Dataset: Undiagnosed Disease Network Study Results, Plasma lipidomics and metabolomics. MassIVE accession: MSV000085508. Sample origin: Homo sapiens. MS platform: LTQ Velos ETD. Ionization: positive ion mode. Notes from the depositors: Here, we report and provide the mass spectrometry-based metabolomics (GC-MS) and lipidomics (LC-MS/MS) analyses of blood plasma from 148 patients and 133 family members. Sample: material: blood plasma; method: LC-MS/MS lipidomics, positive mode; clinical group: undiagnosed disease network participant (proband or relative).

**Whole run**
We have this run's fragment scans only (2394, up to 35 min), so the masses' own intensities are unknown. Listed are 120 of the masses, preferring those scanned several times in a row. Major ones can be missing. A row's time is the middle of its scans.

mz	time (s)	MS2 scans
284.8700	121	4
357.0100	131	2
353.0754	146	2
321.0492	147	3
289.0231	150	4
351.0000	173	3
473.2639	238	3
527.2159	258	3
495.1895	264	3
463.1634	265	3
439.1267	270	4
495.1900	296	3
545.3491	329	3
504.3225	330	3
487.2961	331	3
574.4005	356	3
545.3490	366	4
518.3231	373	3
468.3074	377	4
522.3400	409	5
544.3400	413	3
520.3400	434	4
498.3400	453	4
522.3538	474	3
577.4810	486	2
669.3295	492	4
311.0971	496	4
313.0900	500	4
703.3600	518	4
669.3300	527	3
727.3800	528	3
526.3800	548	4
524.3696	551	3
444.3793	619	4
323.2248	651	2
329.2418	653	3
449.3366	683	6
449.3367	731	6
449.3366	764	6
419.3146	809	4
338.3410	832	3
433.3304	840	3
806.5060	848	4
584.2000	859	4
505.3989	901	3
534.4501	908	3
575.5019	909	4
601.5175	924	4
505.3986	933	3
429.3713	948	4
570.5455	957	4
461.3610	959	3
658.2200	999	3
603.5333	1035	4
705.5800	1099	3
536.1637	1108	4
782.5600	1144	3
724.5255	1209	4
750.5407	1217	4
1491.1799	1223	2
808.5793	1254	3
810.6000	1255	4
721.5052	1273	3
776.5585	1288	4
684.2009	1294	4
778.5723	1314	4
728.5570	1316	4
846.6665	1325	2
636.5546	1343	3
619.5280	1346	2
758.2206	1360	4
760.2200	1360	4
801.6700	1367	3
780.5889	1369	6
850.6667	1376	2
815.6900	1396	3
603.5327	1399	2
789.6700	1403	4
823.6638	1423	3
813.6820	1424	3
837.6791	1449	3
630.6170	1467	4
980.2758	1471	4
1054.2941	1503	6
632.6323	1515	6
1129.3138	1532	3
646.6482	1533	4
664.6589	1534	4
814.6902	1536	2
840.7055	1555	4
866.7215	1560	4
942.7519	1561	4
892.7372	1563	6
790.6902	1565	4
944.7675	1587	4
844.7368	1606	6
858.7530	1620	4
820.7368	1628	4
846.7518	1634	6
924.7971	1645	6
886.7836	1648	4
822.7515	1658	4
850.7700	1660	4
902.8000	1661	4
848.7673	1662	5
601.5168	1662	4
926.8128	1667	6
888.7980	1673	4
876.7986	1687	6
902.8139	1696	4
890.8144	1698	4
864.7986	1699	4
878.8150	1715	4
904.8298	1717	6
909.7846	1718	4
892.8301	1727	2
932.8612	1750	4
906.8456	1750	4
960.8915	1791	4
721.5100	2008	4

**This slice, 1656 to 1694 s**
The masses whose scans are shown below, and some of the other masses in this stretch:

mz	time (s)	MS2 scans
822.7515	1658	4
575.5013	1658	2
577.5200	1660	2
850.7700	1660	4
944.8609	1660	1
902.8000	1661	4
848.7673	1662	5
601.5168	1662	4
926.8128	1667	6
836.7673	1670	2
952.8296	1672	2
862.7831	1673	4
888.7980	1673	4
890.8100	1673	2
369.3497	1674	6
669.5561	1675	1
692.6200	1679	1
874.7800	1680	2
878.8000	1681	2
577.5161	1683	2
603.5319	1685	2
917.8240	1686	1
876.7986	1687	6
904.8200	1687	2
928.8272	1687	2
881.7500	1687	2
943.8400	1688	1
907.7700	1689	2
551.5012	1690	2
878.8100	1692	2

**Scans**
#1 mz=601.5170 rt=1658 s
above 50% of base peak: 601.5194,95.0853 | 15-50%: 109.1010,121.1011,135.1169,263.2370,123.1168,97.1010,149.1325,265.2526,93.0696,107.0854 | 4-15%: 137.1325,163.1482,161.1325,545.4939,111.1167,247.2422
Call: Tentative composition C39H69O4+. Confidence 0.85.
Peaks:
m/z 93.0696 C7H9+
m/z 95.0853 C7H11+
m/z 97.1010 C7H13+
m/z 107.0854 C8H11+
m/z 109.1010 C8H13+
m/z 111.1167 C8H15+
m/z 121.1011 C9H13+
m/z 123.1168 C9H15+
m/z 135.1169 C10H15+
m/z 137.1325 C10H17+
m/z 149.1325 C11H17+
m/z 161.1325 C12H17+
m/z 163.1482 C12H19+
m/z 247.2422 C18H31+
m/z 263.2370 C18H31O+
m/z 265.2526 C18H33O+
m/z 545.4939 C36H65O3+ loss of C3H4O
m/z 601.5194 C39H69O4+ precursor

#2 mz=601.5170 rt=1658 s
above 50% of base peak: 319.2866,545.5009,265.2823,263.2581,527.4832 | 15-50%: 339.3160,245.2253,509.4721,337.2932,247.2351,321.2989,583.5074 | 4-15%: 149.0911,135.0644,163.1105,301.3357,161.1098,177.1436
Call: Tentative composition C39H69O4+.

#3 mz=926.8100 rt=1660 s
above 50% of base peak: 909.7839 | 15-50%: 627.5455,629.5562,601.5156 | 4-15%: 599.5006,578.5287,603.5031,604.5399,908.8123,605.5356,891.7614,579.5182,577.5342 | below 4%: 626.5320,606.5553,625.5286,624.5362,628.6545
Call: Tentative composition C59H106NO6+. What was isolated is the M+2 isotope of that ion.

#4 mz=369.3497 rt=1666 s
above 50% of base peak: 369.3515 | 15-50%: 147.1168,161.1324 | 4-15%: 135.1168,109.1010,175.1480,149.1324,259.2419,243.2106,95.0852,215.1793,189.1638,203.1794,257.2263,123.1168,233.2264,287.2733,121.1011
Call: Composition C27H45+; not identified further. Confidence 1.00. Class: Steroids and steroid derivatives.
Peaks:
m/z 95.0852 C7H11+
m/z 109.1010 C8H13+
m/z 121.1011 C9H13+
m/z 123.1168 C9H15+
m/z 135.1168 C10H15+
m/z 147.1168 C11H15+
m/z 149.1324 C11H17+
m/z 161.1324 C12H17+
m/z 175.1480 C13H19+
m/z 189.1638 C14H21+
m/z 203.1794 C15H23+
m/z 215.1793 C16H23+
m/z 233.2264 C17H29+
m/z 243.2106 C18H27+
m/z 257.2263 C19H29+
m/z 259.2419 C19H31+
m/z 287.2733 C21H35+ loss of C6H10
m/z 369.3515 C27H45+ precursor

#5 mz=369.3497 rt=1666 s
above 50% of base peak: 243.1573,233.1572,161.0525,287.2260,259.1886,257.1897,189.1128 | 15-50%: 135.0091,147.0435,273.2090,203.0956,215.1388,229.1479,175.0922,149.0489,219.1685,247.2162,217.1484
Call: Composition C27H45+; not identified further. This scan alone may not settle the call. Much of the strong signal is not assigned to this ion.

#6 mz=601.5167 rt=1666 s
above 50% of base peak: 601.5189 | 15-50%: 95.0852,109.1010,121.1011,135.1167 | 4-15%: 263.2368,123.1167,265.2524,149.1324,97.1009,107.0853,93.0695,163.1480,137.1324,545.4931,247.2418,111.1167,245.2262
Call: Tentative composition C39H69O4+. Confidence 0.85.
Peaks:
m/z 93.0695 C7H9+
m/z 95.0852 C7H11+
m/z 97.1009 C7H13+
m/z 107.0853 C8H11+
m/z 109.1010 C8H13+
m/z 111.1167 C8H15+
m/z 121.1011 C9H13+
m/z 123.1167 C9H15+
m/z 135.1167 C10H15+
m/z 137.1324 C10H17+
m/z 149.1324 C11H17+
m/z 163.1480 C12H19+
m/z 245.2262 C18H29+
m/z 247.2418 C18H31+
m/z 263.2368 C18H31O+
m/z 265.2524 C18H33O+
m/z 545.4931 C36H65O3+ loss of C3H4O
m/z 601.5189 C39H69O4+ precursor

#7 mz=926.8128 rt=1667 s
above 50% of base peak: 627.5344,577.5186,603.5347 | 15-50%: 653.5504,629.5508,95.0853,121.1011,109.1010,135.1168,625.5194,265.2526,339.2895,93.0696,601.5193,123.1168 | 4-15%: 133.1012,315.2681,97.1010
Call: triacylglycerol; TG 56:5; C59H104O6; [M+NH4]+.
Peaks:
m/z 93.0696 C7H9+
m/z 95.0853 C7H11+
m/z 97.1010 C7H13+
m/z 109.1010 C8H13+
m/z 121.1011 C9H13+
m/z 123.1168 C9H15+
m/z 133.1012 C10H13+
m/z 135.1168 C10H15+
m/z 265.2526 C18H33O+
m/z 315.2681 C22H35O+
m/z 339.2895 C21H39O3+
m/z 577.5186 C37H69O4+
m/z 601.5193 C39H69O4+
m/z 603.5347 C39H71O4+
m/z 625.5194 C41H69O4+
m/z 627.5344 C41H71O4+
m/z 629.5508 C41H73O4+
m/z 653.5504 C43H73O4+

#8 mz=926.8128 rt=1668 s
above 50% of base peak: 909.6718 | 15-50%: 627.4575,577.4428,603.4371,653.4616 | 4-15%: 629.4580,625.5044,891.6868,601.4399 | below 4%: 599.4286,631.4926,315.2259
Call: Tentative composition C59H108NO6+. Much of the strong signal is not assigned to this ion.

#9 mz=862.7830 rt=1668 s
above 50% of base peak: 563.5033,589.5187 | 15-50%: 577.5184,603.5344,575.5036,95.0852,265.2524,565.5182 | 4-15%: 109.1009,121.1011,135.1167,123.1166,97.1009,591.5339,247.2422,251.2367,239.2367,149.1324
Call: Lipid: TG 51:2 (C54H100O6, [M+NH4]+). Only the total of carbons and double bonds is known.
Peaks:
m/z 95.0852 C7H11+
m/z 97.1009 C7H13+
m/z 109.1009 C8H13+
m/z 121.1011 C9H13+
m/z 123.1166 C9H15+
m/z 135.1167 C10H15+
m/z 149.1324 C11H17+
m/z 239.2367 C16H31O+
m/z 247.2422 C18H31+
m/z 251.2367 C17H31O+
m/z 265.2524 C18H33O+
m/z 563.5033 C36H67O4+
m/z 565.5182 C36H69O4+
m/z 575.5036 C37H67O4+
m/z 577.5184 C37H69O4+
m/z 589.5187 C38H69O4+
m/z 591.5339 C38H71O4+
m/z 603.5344 C39H71O4+

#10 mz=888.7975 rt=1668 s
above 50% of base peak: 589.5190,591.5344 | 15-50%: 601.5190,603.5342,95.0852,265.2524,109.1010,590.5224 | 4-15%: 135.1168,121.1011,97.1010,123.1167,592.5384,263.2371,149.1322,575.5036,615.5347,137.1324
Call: Level 3: TG 53:3 | C56H102O6 | [M+NH4]+. Only the total of carbons and double bonds is known.
Peaks:
m/z 95.0852 C7H11+
m/z 97.1010 C7H13+
m/z 109.1010 C8H13+
m/z 121.1011 C9H13+
m/z 123.1167 C9H15+
m/z 135.1168 C10H15+
m/z 137.1324 C10H17+
m/z 149.1322 C11H17+
m/z 263.2371 C18H31O+
m/z 265.2524 C18H33O+
m/z 575.5036 C37H67O4+
m/z 589.5190 C38H69O4+
m/z 591.5344 C38H71O4+
m/z 601.5190 C39H69O4+
m/z 603.5342 C39H71O4+
m/z 615.5347 C40H71O4+

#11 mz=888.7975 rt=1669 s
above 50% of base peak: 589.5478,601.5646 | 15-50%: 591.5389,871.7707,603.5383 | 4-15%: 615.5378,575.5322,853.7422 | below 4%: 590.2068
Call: Tentative composition C56H106NO6+.

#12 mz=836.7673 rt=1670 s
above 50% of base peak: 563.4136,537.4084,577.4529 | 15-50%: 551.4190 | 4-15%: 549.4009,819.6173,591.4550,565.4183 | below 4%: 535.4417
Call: Composition C52H102NO6+; not identified further. This scan alone may not settle the call. Much of the strong signal is not assigned to this ion.

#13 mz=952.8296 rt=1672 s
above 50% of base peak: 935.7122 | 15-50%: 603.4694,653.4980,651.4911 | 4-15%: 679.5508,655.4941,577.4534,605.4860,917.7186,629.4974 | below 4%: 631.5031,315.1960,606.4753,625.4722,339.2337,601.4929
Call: Tentative composition C61H110NO6+. Much of the strong signal is not assigned to this ion.

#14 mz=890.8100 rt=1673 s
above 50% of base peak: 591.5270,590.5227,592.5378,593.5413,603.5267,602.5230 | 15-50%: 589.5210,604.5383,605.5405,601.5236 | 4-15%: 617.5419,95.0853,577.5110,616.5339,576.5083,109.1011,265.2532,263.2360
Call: Tentative composition C56H106NO6+. What was isolated is the M+2 isotope of that ion.

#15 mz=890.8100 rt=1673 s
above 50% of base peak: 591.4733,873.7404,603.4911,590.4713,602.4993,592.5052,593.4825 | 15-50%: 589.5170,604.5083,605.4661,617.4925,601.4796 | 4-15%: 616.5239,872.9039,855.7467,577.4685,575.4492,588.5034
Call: Tentative composition C56H106NO6+. What was isolated is the M+2 isotope of that ion.

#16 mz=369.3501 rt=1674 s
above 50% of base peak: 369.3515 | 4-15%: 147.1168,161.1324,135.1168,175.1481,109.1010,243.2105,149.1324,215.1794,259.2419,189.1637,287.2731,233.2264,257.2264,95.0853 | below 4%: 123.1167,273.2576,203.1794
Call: Composition C27H45+; not identified further. Confidence 1.00. Class: Steroids and steroid derivatives.
Peaks:
m/z 95.0853 C7H11+
m/z 109.1010 C8H13+
m/z 123.1167 C9H15+
m/z 135.1168 C10H15+
m/z 147.1168 C11H15+
m/z 149.1324 C11H17+
m/z 161.1324 C12H17+
m/z 175.1481 C13H19+
m/z 189.1637 C14H21+
m/z 203.1794 C15H23+
m/z 215.1794 C16H23+
m/z 233.2264 C17H29+
m/z 243.2105 C18H27+
m/z 257.2264 C19H29+
m/z 259.2419 C19H31+
m/z 273.2576 C20H33+ loss of C7H12
m/z 287.2731 C21H35+ loss of C6H10
m/z 369.3515 C27H45+ precursor

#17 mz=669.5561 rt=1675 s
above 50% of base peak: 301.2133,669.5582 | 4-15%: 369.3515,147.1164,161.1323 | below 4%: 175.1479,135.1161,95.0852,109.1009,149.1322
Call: A weak lead: CE 18:3, C45H74O2, [M+Na]+. Confidence 0.55.
Peaks:
m/z 147.1164 C11H15+
m/z 161.1323 C12H17+
m/z 301.2133 C18H30NaO2+
m/z 369.3515 C27H45+
m/z 669.5582 C45H74NaO2+ precursor

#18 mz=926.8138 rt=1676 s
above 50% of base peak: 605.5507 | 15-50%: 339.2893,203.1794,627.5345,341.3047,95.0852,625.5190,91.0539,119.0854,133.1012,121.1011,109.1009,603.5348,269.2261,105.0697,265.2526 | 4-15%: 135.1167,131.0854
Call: triacylglycerol; TG 56:5; C59H104O6; [M+NH4]+. Sum composition; the individual chains are not resolved.
Peaks:
m/z 91.0539 C7H7+
m/z 95.0852 C7H11+
m/z 105.0697 C8H9+
m/z 109.1009 C8H13+
m/z 119.0854 C9H11+
m/z 121.1011 C9H13+
m/z 131.0854 C10H11+
m/z 133.1012 C10H13+
m/z 135.1167 C10H15+
m/z 203.1794 C15H23+
m/z 265.2526 C18H33O+
m/z 269.2261 C20H29+
m/z 339.2893 C21H39O3+
m/z 341.3047 C21H41O3+
m/z 603.5348 C39H71O4+
m/z 605.5507 C39H73O4+
m/z 625.5190 C41H69O4+
m/z 627.5345 C41H71O4+

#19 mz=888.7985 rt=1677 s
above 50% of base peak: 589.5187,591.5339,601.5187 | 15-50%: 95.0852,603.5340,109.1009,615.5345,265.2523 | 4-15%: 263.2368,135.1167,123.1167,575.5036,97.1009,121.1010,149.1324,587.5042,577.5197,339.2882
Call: [M+NH4]+ of TG 53:3, C56H102O6 (rule-based lipid annotation). Only the total of carbons and double bonds is known.
Peaks:
m/z 95.0852 C7H11+
m/z 97.1009 C7H13+
m/z 109.1009 C8H13+
m/z 121.1010 C9H13+
m/z 123.1167 C9H15+
m/z 135.1167 C10H15+
m/z 149.1324 C11H17+
m/z 263.2368 C18H31O+
m/z 265.2523 C18H33O+
m/z 339.2882 C21H39O3+
m/z 575.5036 C37H67O4+
m/z 577.5197 C37H69O4+
m/z 587.5042 C38H67O4+
m/z 589.5187 C38H69O4+
m/z 591.5339 C38H71O4+
m/z 601.5187 C39H69O4+
m/z 603.5340 C39H71O4+
m/z 615.5345 C40H71O4+

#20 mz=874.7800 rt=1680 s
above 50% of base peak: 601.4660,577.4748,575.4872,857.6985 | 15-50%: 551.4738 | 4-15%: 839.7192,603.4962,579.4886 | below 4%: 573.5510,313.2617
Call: Composition C55H104NO6+; not identified further. This scan alone may not settle the call. Much of the strong signal is not assigned to this ion.

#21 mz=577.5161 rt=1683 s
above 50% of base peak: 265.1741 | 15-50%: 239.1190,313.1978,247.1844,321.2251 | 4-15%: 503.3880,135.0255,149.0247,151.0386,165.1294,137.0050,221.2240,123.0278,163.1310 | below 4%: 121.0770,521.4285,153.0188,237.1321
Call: Composition C37H69O4+; not identified further. This scan alone may not settle the call. Much of the strong signal is not assigned to this ion.

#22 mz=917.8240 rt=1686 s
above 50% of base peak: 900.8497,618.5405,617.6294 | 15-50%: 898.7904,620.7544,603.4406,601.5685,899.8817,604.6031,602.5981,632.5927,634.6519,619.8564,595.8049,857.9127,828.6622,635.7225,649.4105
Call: Tentative composition C57H109N2O6+. This scan alone may not settle the call.

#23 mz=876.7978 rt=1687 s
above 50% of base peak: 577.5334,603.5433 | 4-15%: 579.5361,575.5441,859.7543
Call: Composition C55H106NO6+; not identified further. This scan alone may not settle the call. Much of the strong signal is not assigned to this ion.

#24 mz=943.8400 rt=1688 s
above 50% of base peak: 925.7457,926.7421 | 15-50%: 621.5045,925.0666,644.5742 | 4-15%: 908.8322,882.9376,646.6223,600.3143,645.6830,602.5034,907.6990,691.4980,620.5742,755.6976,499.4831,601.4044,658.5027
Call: Tentative composition C59H111N2O6+. Another ion of the same compound would help confirm this. Much of the strong signal is not assigned to this ion.

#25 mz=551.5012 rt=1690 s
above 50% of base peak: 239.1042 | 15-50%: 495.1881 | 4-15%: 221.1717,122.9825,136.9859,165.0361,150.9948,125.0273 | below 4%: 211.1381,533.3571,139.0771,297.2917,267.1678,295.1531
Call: Composition C35H67O4+; not identified further. This scan alone may not settle the call. Much of the strong signal is not assigned to this ion.

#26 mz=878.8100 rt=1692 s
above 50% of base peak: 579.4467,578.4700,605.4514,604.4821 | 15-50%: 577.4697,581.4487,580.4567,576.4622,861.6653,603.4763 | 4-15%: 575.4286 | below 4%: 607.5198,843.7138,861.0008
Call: Tentative composition C55H108NO6+. This scan alone may not settle the call. Much of the strong signal is not assigned to this ion.

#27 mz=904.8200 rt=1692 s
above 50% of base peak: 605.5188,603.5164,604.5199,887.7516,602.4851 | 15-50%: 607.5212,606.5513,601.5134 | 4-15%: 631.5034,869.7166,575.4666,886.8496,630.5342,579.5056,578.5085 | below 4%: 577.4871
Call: Composition C57H108NO6+; not identified further. What was isolated is the M+2 isotope of that ion.

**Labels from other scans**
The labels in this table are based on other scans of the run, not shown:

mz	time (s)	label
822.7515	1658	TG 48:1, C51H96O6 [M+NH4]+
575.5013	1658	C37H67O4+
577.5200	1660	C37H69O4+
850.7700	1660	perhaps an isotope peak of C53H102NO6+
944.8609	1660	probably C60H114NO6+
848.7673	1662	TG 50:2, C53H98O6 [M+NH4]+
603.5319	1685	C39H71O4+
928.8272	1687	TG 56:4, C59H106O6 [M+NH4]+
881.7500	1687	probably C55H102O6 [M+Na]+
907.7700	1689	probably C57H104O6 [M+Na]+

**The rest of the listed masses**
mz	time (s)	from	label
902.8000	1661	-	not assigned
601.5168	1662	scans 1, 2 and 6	tentatively C39H69O4+
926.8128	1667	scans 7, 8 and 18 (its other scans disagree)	TG 56:5, C59H104O6 [M+NH4]+
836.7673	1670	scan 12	probably C52H102NO6+ (the spectrum may be mixed)
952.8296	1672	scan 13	tentatively C61H110NO6+ (the spectrum may be mixed)
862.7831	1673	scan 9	TG 51:2, C54H100O6 [M+NH4]+
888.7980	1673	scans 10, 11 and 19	TG 53:3, C56H102O6 [M+NH4]+
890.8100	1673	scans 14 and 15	perhaps an isotope peak of C56H106NO6+
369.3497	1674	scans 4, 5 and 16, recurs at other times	C27H45+ (perhaps background, or a peak's tail)
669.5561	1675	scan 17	tentatively CE 18:3, C45H74O2 [M+Na]+
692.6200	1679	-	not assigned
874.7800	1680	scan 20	probably C55H104NO6+ (the spectrum may be mixed)
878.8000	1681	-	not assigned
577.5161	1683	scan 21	probably C37H69O4+ (the spectrum may be mixed)
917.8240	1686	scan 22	tentatively C57H109N2O6+
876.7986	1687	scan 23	probably C55H106NO6+ (the spectrum may be mixed)
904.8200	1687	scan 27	perhaps an isotope peak of C57H108NO6+
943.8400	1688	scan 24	tentatively C59H111N2O6+ (the spectrum may be mixed)
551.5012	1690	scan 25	probably C35H67O4+ (the spectrum may be mixed)
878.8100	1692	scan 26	tentatively C55H108NO6+ (the spectrum may be mixed)